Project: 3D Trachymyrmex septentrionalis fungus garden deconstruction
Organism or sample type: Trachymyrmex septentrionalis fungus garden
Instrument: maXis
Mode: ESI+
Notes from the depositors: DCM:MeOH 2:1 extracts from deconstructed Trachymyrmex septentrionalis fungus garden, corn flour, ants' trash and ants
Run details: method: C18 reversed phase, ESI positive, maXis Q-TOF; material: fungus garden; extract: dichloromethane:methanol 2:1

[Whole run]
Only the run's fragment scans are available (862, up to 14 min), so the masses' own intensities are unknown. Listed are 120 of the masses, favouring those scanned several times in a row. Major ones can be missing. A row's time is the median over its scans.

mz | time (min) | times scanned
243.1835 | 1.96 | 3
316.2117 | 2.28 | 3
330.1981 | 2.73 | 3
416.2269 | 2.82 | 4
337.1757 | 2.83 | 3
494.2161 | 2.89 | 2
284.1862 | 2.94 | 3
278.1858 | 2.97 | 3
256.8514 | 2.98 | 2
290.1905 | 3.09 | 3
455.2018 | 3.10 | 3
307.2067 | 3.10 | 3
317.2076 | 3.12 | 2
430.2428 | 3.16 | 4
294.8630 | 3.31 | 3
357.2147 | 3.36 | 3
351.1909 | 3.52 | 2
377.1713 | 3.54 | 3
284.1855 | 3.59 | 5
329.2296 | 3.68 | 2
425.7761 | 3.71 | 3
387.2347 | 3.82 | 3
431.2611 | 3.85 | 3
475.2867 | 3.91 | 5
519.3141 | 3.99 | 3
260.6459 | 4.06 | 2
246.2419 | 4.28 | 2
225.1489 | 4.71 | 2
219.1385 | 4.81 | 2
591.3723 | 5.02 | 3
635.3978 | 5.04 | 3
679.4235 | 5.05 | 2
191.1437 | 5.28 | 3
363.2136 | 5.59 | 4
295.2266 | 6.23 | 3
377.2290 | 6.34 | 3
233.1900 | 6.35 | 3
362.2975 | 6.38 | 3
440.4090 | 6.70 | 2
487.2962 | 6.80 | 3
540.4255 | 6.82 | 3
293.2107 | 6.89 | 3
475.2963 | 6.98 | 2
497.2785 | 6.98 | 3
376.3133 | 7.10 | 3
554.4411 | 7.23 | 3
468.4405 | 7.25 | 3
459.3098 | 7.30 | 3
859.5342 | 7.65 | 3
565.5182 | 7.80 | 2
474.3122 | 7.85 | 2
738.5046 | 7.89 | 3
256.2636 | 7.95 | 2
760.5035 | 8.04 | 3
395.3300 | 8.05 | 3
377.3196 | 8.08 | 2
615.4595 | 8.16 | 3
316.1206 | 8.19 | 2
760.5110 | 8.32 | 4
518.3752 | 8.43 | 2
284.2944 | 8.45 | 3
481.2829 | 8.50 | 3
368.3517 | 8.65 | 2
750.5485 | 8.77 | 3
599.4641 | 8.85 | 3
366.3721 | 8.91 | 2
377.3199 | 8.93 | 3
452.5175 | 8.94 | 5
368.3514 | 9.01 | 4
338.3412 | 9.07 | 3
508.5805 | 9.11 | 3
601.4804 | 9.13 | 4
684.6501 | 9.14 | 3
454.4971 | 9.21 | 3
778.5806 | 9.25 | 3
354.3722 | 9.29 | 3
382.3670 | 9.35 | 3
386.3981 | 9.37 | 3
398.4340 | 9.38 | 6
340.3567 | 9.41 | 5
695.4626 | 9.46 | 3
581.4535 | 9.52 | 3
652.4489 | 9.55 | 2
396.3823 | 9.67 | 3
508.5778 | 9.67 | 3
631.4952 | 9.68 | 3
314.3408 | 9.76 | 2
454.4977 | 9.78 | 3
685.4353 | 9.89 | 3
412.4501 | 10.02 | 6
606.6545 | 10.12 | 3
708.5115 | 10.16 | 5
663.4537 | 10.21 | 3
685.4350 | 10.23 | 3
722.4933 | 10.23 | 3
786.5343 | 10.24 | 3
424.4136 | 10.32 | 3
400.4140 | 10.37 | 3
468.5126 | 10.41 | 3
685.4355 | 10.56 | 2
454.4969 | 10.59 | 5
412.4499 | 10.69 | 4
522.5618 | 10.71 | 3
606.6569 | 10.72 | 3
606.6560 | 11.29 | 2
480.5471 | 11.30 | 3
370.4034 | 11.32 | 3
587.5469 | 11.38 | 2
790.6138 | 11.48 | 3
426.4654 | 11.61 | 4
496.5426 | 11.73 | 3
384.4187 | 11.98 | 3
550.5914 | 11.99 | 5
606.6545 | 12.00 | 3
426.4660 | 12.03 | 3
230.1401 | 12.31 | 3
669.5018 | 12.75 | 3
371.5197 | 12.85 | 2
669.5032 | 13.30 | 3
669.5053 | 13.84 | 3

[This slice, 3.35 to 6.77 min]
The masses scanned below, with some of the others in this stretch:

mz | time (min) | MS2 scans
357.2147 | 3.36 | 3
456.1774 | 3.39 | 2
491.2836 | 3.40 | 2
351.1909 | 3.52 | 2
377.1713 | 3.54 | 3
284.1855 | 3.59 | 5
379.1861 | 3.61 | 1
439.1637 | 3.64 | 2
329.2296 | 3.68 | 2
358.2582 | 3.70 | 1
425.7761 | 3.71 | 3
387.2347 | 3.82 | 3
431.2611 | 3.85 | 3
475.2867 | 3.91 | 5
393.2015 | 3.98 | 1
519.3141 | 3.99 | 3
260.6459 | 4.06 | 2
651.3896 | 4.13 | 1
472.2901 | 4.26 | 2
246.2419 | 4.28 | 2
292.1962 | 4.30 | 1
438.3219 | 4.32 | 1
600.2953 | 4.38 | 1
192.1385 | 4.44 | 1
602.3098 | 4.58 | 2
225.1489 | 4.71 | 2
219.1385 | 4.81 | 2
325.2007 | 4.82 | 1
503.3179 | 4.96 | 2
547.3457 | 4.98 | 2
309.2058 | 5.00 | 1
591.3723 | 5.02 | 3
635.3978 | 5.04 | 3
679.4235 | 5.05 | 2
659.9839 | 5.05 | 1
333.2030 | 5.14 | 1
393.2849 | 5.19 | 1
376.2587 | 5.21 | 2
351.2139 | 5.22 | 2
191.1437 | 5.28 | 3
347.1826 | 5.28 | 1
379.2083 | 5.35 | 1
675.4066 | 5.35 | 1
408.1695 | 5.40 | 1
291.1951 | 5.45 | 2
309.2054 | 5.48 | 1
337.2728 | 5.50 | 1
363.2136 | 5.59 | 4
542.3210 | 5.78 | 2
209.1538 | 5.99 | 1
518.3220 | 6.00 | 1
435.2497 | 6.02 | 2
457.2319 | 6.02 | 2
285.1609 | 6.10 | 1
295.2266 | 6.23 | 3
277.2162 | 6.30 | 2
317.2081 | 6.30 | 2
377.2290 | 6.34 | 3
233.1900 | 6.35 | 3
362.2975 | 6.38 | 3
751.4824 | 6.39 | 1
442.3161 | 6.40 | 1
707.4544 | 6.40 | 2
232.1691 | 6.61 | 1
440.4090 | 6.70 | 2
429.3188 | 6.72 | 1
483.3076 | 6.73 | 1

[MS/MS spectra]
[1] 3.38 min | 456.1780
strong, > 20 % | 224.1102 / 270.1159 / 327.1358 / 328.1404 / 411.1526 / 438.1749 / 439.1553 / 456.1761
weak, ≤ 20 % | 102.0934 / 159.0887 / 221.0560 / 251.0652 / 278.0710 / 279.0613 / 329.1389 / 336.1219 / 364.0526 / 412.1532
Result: Best ion formula, uncertain: C18H31N3NaO7S+. This scan alone may not settle the call.
Assigned peaks:
- 251.0652 C9H12N2NaO5+
- 278.0710 C10H16NO6S+ (C8H15N2NaO lost)
- 327.1358 C13H24N2NaO4S+ (C5H7NO3 lost)
- 439.1553 C18H28N2NaO7S+ (NH3 lost)
- 456.1761 C18H31N3NaO7S+ precursor

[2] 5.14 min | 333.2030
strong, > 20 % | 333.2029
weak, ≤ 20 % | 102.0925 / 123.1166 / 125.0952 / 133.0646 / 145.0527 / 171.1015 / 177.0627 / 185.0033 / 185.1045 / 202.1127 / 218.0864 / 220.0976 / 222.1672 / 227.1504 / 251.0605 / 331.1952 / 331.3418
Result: Ion formula C18H30NaO4+; adduct and structure open. Another ion of the same compound would help confirm this.

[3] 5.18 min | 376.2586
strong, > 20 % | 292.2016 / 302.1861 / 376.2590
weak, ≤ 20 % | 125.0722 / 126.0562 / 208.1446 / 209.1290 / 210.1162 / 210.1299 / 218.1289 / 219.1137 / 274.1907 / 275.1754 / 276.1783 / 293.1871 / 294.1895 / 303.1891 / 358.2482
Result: [M+H]+ of C21H33N3O3, probably CC(C)(C)C(=O)Nc1cc(NC(=O)C(C)(C)C)cc(NC(=O)C(C)(C)C)c1.
Assigned peaks:
- 125.0722 C6H9N2O+
- 126.0562 C6H8NO2+
- 208.1446 C11H18N3O+ (C10H16O2 lost)
- 209.1290 C11H17N2O2+ (C10H17NO lost)
- 218.1289 C12H16N3O+ (C9H18O2 lost)
- 219.1137 C12H15N2O2+ (C9H19NO lost)
- 274.1907 C16H24N3O+ (C5H10O2 lost)
- 275.1754 C16H23N2O2+ from *c1cc(NC(=O)C(C)(C)C)cc(NC(=O)C(C)(C)C)c1
- 292.2016 C16H26N3O2+ from *Nc1cc(NC(=O)C(C)(C)C)cc(NC(=O)C(C)(C)C)c1
- 293.1871 C16H25N2O3+ (C5H9N lost)
- 302.1861 C17H24N3O2+ (C4H10O lost)
- 358.2482 C21H32N3O2+ (H2O lost)
- 376.2590 C21H34N3O3+ precursor
Possible structures for C21H33N3O3 [M+H]+ (probability):
- CC(C)(C)C(=O)Nc1cc(NC(=O)C(C)(C)C)cc(NC(=O)C(C)(C)C)c1 (71%)
- none of these (29%)

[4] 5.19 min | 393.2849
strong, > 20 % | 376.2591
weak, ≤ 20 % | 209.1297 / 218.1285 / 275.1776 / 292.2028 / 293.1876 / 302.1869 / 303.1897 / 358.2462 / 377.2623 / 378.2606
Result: Elutes with scan 3, and the two masses fit one molecule, C21H33N3O3, as [M+H]+ there and [M+NH4]+ here. Tentatively CC(C)(C)C(=O)Nc1cc(NC(=O)C(C)(C)C)cc(NC(=O)C(C)(C)C)c1 (C21H33N3O3, [M+NH4]+). Class: Benzene and substituted derivatives.
Assigned peaks:
- 209.1297 C11H17N2O2+ (C10H20N2O lost)
- 292.2028 C16H26N3O2+ (C5H11NO lost)
- 293.1876 C16H25N2O3+ (C5H12N2 lost)
- 302.1869 C19H26O3+•
- 376.2591 C21H34N3O3+ (NH3 lost)
Possible structures for C21H33N3O3 [M+NH4]+ (probability):
- CC(C)(C)C(=O)Nc1cc(NC(=O)C(C)(C)C)cc(NC(=O)C(C)(C)C)c1 (67%)
- N-[3,5-bis(2-methylbutanoylamino)phenyl]-2-methylbutanamide, CCC(C)C(=O)Nc1cc(NC(=O)C(C)CC)cc(NC(=O)C(C)CC)c1 (5%)
- none of these (28%)

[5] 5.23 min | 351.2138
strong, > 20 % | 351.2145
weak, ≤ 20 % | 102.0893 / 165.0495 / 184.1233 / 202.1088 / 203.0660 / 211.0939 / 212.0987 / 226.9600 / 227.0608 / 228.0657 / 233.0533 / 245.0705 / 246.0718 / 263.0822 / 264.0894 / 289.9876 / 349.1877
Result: Ion formula C18H32NaO5+; adduct and structure open. This scan alone may not settle the call.

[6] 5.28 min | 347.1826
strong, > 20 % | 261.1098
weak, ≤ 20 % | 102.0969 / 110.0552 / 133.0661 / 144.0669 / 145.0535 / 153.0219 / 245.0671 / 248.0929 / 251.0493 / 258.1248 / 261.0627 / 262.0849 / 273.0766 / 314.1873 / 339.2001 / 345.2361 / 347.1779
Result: Best ion formula, uncertain: C18H28NaO5+. Another ion of the same compound would help confirm this.
Assigned peaks:
- 133.0661 C9H9O+
- 261.1098 C13H18NaO4+ (C5H10O lost)

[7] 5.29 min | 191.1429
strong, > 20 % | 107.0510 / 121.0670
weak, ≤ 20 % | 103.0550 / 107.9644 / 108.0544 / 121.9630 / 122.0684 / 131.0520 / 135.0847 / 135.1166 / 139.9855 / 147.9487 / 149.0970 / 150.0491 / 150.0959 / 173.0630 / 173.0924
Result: Best ion formula, uncertain: C13H19O+. Another ion of the same compound would help confirm this. Much of the strong signal is not assigned to this ion.

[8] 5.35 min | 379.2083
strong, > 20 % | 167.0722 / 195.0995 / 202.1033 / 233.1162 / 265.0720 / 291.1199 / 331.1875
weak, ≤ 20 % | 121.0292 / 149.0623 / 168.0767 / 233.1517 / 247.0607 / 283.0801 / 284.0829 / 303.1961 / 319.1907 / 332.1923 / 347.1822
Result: Precursor loses CH4O to 347.1822. No formula scored well. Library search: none.

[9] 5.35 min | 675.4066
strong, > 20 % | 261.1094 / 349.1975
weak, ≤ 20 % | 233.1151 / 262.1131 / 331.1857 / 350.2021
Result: Best ion formula, uncertain: C36H60NaO10+.
Assigned peaks:
- 261.1094 C13H18NaO4+

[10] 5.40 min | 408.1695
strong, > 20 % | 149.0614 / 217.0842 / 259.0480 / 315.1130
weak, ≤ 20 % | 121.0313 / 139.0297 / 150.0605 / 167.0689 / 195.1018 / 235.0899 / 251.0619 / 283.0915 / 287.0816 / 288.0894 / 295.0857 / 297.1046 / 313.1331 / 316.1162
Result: No formula scored well. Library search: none.

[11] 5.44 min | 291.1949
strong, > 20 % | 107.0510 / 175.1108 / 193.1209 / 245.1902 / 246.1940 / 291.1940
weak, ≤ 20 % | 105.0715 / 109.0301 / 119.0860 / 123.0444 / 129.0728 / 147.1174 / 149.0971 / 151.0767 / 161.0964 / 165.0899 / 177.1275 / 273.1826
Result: Ion formula C18H27O3+; adduct and structure open. This scan alone may not settle the call.

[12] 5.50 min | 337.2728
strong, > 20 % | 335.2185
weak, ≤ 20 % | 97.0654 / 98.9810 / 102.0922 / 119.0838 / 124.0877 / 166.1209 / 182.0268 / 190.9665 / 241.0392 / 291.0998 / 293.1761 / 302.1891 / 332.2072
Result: Best ion formula, uncertain: C21H37O3+. This scan alone may not settle the call. Much of the strong signal is not assigned to this ion.

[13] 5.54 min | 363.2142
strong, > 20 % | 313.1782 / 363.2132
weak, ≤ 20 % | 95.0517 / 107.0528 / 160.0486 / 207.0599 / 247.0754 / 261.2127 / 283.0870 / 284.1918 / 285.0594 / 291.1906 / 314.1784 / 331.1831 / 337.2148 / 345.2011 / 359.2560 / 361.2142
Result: Best ion formula, uncertain: C19H32NaO5+. This scan alone may not settle the call.

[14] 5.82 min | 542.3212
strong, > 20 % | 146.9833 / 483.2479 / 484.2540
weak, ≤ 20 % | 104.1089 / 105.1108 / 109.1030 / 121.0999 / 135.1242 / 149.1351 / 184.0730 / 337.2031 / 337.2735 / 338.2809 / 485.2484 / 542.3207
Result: Likely formula C26H50NO7P ([M+Na]+, ion C26H50NNaO7P+). Class: Glycerophospholipids.
Assigned peaks:
- 146.9833 C2H5NaO4P+
- 483.2479 C23H41NaO7P+ (C3H9N lost)
- 542.3207 C26H50NNaO7P+ precursor

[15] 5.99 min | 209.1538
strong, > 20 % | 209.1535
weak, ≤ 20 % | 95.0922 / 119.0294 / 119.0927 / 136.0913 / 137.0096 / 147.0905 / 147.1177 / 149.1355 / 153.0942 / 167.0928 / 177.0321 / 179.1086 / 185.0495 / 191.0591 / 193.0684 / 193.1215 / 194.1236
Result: Best ion formula, uncertain: C13H21O2+.

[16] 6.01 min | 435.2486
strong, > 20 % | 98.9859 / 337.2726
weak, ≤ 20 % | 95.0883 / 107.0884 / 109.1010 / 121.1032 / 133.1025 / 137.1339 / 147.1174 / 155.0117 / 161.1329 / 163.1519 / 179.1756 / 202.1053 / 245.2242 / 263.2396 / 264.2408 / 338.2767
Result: Probably LPA 18:2, C21H39O7P, as [M+H]+. This scan alone may not settle the call.
Assigned peaks:
- 109.1010 C8H13+
- 133.1025 C10H13+
- 137.1339 C10H17+
- 147.1174 C11H15+
- 155.0117 C3H8O5P+
- 161.1329 C12H17+
- 263.2396 C18H31O+ (C3H9O6P lost)
- 337.2726 C21H37O3+ (H3PO4 lost)

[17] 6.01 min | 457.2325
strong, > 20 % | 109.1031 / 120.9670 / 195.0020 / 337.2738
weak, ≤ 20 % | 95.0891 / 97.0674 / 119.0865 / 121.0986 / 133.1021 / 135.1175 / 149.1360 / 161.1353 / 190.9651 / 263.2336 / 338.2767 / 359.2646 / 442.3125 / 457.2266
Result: Appears at about the same time as scan 16, and the two masses fit one molecule, C21H39O7P, as [M+H]+ there and [M+Na]+ here. Probably LPA 18:2, C21H39O7P, as [M+Na]+. This scan alone may not settle the call.
Assigned peaks:
- 119.0865 C9H11+
- 133.1021 C10H13+
- 135.1175 C10H15+
- 263.2336 C16H32NaO+ (C5H7O6P lost)
- 337.2738 C19H38NaO3+ (C2HO4P lost)

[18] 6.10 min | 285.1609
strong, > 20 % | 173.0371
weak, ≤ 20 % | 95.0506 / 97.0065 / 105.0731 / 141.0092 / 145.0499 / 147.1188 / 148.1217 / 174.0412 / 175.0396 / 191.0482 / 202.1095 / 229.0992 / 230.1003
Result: Likely formula C15H25O3P ([M+H]+, ion C15H26O3P+). This scan alone may not settle the call.
Assigned peaks:
- 173.0371 C7H10O3P+ (C8H16 lost)
- 229.0992 C11H18O3P+ (C4H8 lost)

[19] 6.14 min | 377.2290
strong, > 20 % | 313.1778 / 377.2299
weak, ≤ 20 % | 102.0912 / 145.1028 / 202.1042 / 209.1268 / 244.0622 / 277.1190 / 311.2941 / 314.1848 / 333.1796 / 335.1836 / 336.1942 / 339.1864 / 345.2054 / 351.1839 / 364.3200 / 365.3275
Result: Best ion formula, uncertain: C20H34NaO5+. This scan alone may not settle the call.
Assigned peaks:
- 145.1028 C11H13+
- 335.1836 C17H28NaO5+ (C3H6 lost)
- 345.2054 C19H30NaO4+ (CH4O lost)
- 377.2299 C20H34NaO5+ precursor

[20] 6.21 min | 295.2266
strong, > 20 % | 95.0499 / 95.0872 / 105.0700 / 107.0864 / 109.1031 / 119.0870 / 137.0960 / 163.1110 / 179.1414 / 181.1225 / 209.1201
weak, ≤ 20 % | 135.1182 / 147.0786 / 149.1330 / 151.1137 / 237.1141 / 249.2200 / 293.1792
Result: Ion formula C18H31O3+; adduct and structure open. This scan alone may not settle the call.

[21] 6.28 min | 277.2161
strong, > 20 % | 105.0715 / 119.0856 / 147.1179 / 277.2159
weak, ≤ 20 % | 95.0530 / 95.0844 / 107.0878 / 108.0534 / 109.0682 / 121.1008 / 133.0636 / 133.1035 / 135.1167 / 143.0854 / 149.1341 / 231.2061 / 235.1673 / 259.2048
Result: Ion formula C18H29O2+; adduct and structure open. This scan alone may not settle the call.

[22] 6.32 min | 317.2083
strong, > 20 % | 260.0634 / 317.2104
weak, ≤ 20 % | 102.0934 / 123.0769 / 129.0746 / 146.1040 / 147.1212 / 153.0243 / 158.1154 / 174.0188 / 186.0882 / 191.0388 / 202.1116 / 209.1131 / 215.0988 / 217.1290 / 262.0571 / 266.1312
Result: Ion formula C18H30NaO3+; adduct and structure open. Another ion of the same compound would help confirm this.

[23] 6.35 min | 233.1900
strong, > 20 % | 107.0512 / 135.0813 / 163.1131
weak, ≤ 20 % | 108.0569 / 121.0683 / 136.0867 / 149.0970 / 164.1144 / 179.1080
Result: Best ion formula, uncertain: C16H25O+. This spectrum alone may not be enough to confirm it. Much of the strong signal is not assigned to this ion.

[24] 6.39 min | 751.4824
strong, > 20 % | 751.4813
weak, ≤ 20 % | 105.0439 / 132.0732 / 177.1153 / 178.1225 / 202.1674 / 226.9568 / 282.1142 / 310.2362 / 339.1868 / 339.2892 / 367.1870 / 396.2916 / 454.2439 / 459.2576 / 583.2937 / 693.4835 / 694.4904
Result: Likely formula C36H72O14 ([M+Na]+, ion C36H72NaO14+). This scan alone may not settle the call.
Assigned peaks:
- 459.2576 C21H40NaO9+
- 583.2937 C24H48NaO14+ (C12H24 lost)
- 693.4835 C36H69O12+
- 751.4813 C36H72NaO14+ precursor
Possible structures for C36H72O14 [M+Na]+ (probability):
- CCCCCCCCCCCCOCCOCCOCCOCCOCCOCCOCCOCCOCCOCCOCCOCC(=O)O (36%)
- none of these (64%)

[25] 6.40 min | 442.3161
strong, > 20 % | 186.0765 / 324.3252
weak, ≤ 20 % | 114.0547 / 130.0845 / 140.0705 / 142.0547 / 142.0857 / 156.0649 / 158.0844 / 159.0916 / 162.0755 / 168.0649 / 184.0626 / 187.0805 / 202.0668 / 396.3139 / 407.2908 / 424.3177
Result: Ion formula C24H44NO6+; adduct and structure open.
Assigned peaks:
- 114.0547 C5H8NO2+
- 140.0705 C7H10NO2+
- 142.0857 C7H12NO2+
- 186.0765 C8H12NO4+
- 324.3252 C21H42NO+ (C3H2O5 lost)
- 396.3139 C23H42NO4+ (CH2O2 lost)

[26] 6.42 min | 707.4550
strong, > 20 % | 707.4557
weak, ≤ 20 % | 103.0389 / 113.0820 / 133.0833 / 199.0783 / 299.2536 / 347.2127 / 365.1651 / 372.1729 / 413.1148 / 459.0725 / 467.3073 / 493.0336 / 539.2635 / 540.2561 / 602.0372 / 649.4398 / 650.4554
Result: Small ions: 113.0820 C4H9N4+, 103.0389 C4H7O3+. No formula scored well. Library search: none.

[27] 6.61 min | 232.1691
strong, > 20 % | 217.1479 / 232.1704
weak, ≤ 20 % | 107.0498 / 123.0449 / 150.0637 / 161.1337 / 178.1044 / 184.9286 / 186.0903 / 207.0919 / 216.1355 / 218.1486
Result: Best ion formula, uncertain: C15H22NO+.
Assigned peaks:
- 107.0498 C7H7O+ (C8H15N lost)
- 161.1337 C12H17+ (C3H5NO lost)
- 217.1479 C14H19NO+•
- 232.1704 C15H22NO+ precursor
Possible structures for C15H21NO [M+H]+ (probability):
- 2,6-ditert-butylfuro[2,3-b]pyridine, CC(C)(C)c1ccc2cc(C(C)(C)C)oc2n1 (11%)
- none of these (89%)

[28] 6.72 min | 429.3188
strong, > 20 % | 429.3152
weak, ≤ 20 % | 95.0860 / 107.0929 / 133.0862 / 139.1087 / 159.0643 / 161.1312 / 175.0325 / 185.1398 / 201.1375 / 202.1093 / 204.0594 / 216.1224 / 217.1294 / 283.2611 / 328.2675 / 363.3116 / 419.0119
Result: Precursor loses C6H10O4 to 283.2611. Small ions: 95.0860 C7H11+. No formula scored well. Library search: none.

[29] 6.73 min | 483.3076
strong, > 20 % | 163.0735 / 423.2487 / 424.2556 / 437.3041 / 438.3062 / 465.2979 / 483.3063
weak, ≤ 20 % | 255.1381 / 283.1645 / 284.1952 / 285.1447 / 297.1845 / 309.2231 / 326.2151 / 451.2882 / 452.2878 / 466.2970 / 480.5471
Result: Precursor loses H2O to 465.2979, CH2O2 to 437.3041. No formula scored well. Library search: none.

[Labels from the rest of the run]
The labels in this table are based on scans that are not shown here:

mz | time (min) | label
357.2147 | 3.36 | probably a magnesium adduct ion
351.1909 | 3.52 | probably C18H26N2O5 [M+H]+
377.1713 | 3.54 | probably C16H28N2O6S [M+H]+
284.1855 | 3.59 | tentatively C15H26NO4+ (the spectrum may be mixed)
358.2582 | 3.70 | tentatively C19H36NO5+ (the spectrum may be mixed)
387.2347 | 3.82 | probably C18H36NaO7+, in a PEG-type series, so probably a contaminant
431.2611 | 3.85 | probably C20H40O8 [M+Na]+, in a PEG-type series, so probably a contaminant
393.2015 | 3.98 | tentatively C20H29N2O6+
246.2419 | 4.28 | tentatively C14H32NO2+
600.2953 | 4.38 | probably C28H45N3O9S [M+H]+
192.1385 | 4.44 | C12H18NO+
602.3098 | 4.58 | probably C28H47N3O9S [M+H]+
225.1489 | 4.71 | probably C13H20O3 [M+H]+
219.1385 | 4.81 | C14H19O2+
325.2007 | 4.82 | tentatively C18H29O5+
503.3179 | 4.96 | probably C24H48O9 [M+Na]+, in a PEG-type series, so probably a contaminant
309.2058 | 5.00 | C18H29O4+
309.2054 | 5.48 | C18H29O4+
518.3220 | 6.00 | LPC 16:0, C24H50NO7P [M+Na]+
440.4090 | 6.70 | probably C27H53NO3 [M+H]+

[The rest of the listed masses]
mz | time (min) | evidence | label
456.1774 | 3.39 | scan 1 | tentatively C18H31N3NaO7S+
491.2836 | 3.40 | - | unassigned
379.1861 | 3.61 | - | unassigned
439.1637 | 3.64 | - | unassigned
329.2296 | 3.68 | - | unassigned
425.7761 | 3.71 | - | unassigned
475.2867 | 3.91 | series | probably a PEG-type polymer or detergent, in a series with steps of C2H4O
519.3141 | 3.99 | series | probably a PEG-type polymer or detergent, in a series with steps of C2H4O
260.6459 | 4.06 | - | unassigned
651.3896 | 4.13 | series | probably a PEG-type polymer or detergent, in a series with steps of C2H4O
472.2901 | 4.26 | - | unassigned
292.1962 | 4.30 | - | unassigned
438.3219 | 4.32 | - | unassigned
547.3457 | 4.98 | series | probably a PEG-type polymer or detergent, in a series with steps of C2H4O
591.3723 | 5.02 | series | probably a PEG-type polymer or detergent, in a series with steps of C2H4O
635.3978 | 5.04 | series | probably a PEG-type polymer or detergent, in a series with steps of C2H4O
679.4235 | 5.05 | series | probably a PEG-type polymer or detergent, in a series with steps of C2H4O
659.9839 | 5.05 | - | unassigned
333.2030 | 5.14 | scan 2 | probably C18H30NaO4+
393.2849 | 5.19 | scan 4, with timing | probably [M+NH4]+ of the molecule that gives 376.2587 (C21H33N3O3), usually a lab contaminant
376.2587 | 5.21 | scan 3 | likely CC(C)(C)C(=O)Nc1cc(NC(=O)C(C)(C)C)cc(NC(=O)C(C)(C)C)c1, C21H33N3O3 [M+H]+, usually a lab contaminant
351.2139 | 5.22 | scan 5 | probably C18H32NaO5+
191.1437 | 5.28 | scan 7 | tentatively C13H19O+ (the spectrum may be mixed)
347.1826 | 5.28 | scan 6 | tentatively C18H28NaO5+
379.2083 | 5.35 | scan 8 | unassigned
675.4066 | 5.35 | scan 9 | tentatively C36H60NaO10+
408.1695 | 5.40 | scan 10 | unassigned
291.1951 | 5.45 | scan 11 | probably C18H27O3+
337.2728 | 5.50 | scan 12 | tentatively C21H37O3+ (the spectrum may be mixed)
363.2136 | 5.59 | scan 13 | tentatively C19H32NaO5+
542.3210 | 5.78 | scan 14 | probably C26H50NO7P [M+Na]+
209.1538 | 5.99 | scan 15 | tentatively C13H21O2+
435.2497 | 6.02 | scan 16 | likely LPA 18:2, C21H39O7P [M+H]+
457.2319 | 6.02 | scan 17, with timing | probably [M+Na]+ of the molecule that gives 435.2497 (likely LPA 18:2)
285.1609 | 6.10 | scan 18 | probably C15H25O3P [M+H]+
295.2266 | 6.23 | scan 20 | probably C18H31O3+
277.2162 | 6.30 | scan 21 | probably C18H29O2+
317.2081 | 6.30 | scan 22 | probably C18H30NaO3+
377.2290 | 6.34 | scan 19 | tentatively C20H34NaO5+
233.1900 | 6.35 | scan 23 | tentatively C16H25O+ (the spectrum may be mixed)
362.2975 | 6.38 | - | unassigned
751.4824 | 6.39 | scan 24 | probably C36H72O14 [M+Na]+
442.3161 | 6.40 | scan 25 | C24H44NO6+
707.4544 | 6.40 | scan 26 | unassigned
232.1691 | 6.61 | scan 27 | tentatively C15H22NO+
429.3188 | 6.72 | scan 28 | unassigned
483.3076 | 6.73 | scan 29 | unassigned

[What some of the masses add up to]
- At 5.21 min, 2 masses probably come from one molecule, likely CC(C)(C)C(=O)Nc1cc(NC(=O)C(C)(C)C)cc(NC(=O)C(C)(C)C)c1 (C21H33N3O3), usually a lab contaminant: 376.2587 [M+H]+ and 393.2849 [M+NH4]+.
- At 6.02 min, 2 masses probably come from one molecule, likely LPA 18:2 (C21H39O7P): 435.2497 [M+H]+ and 457.2319 [M+Na]+.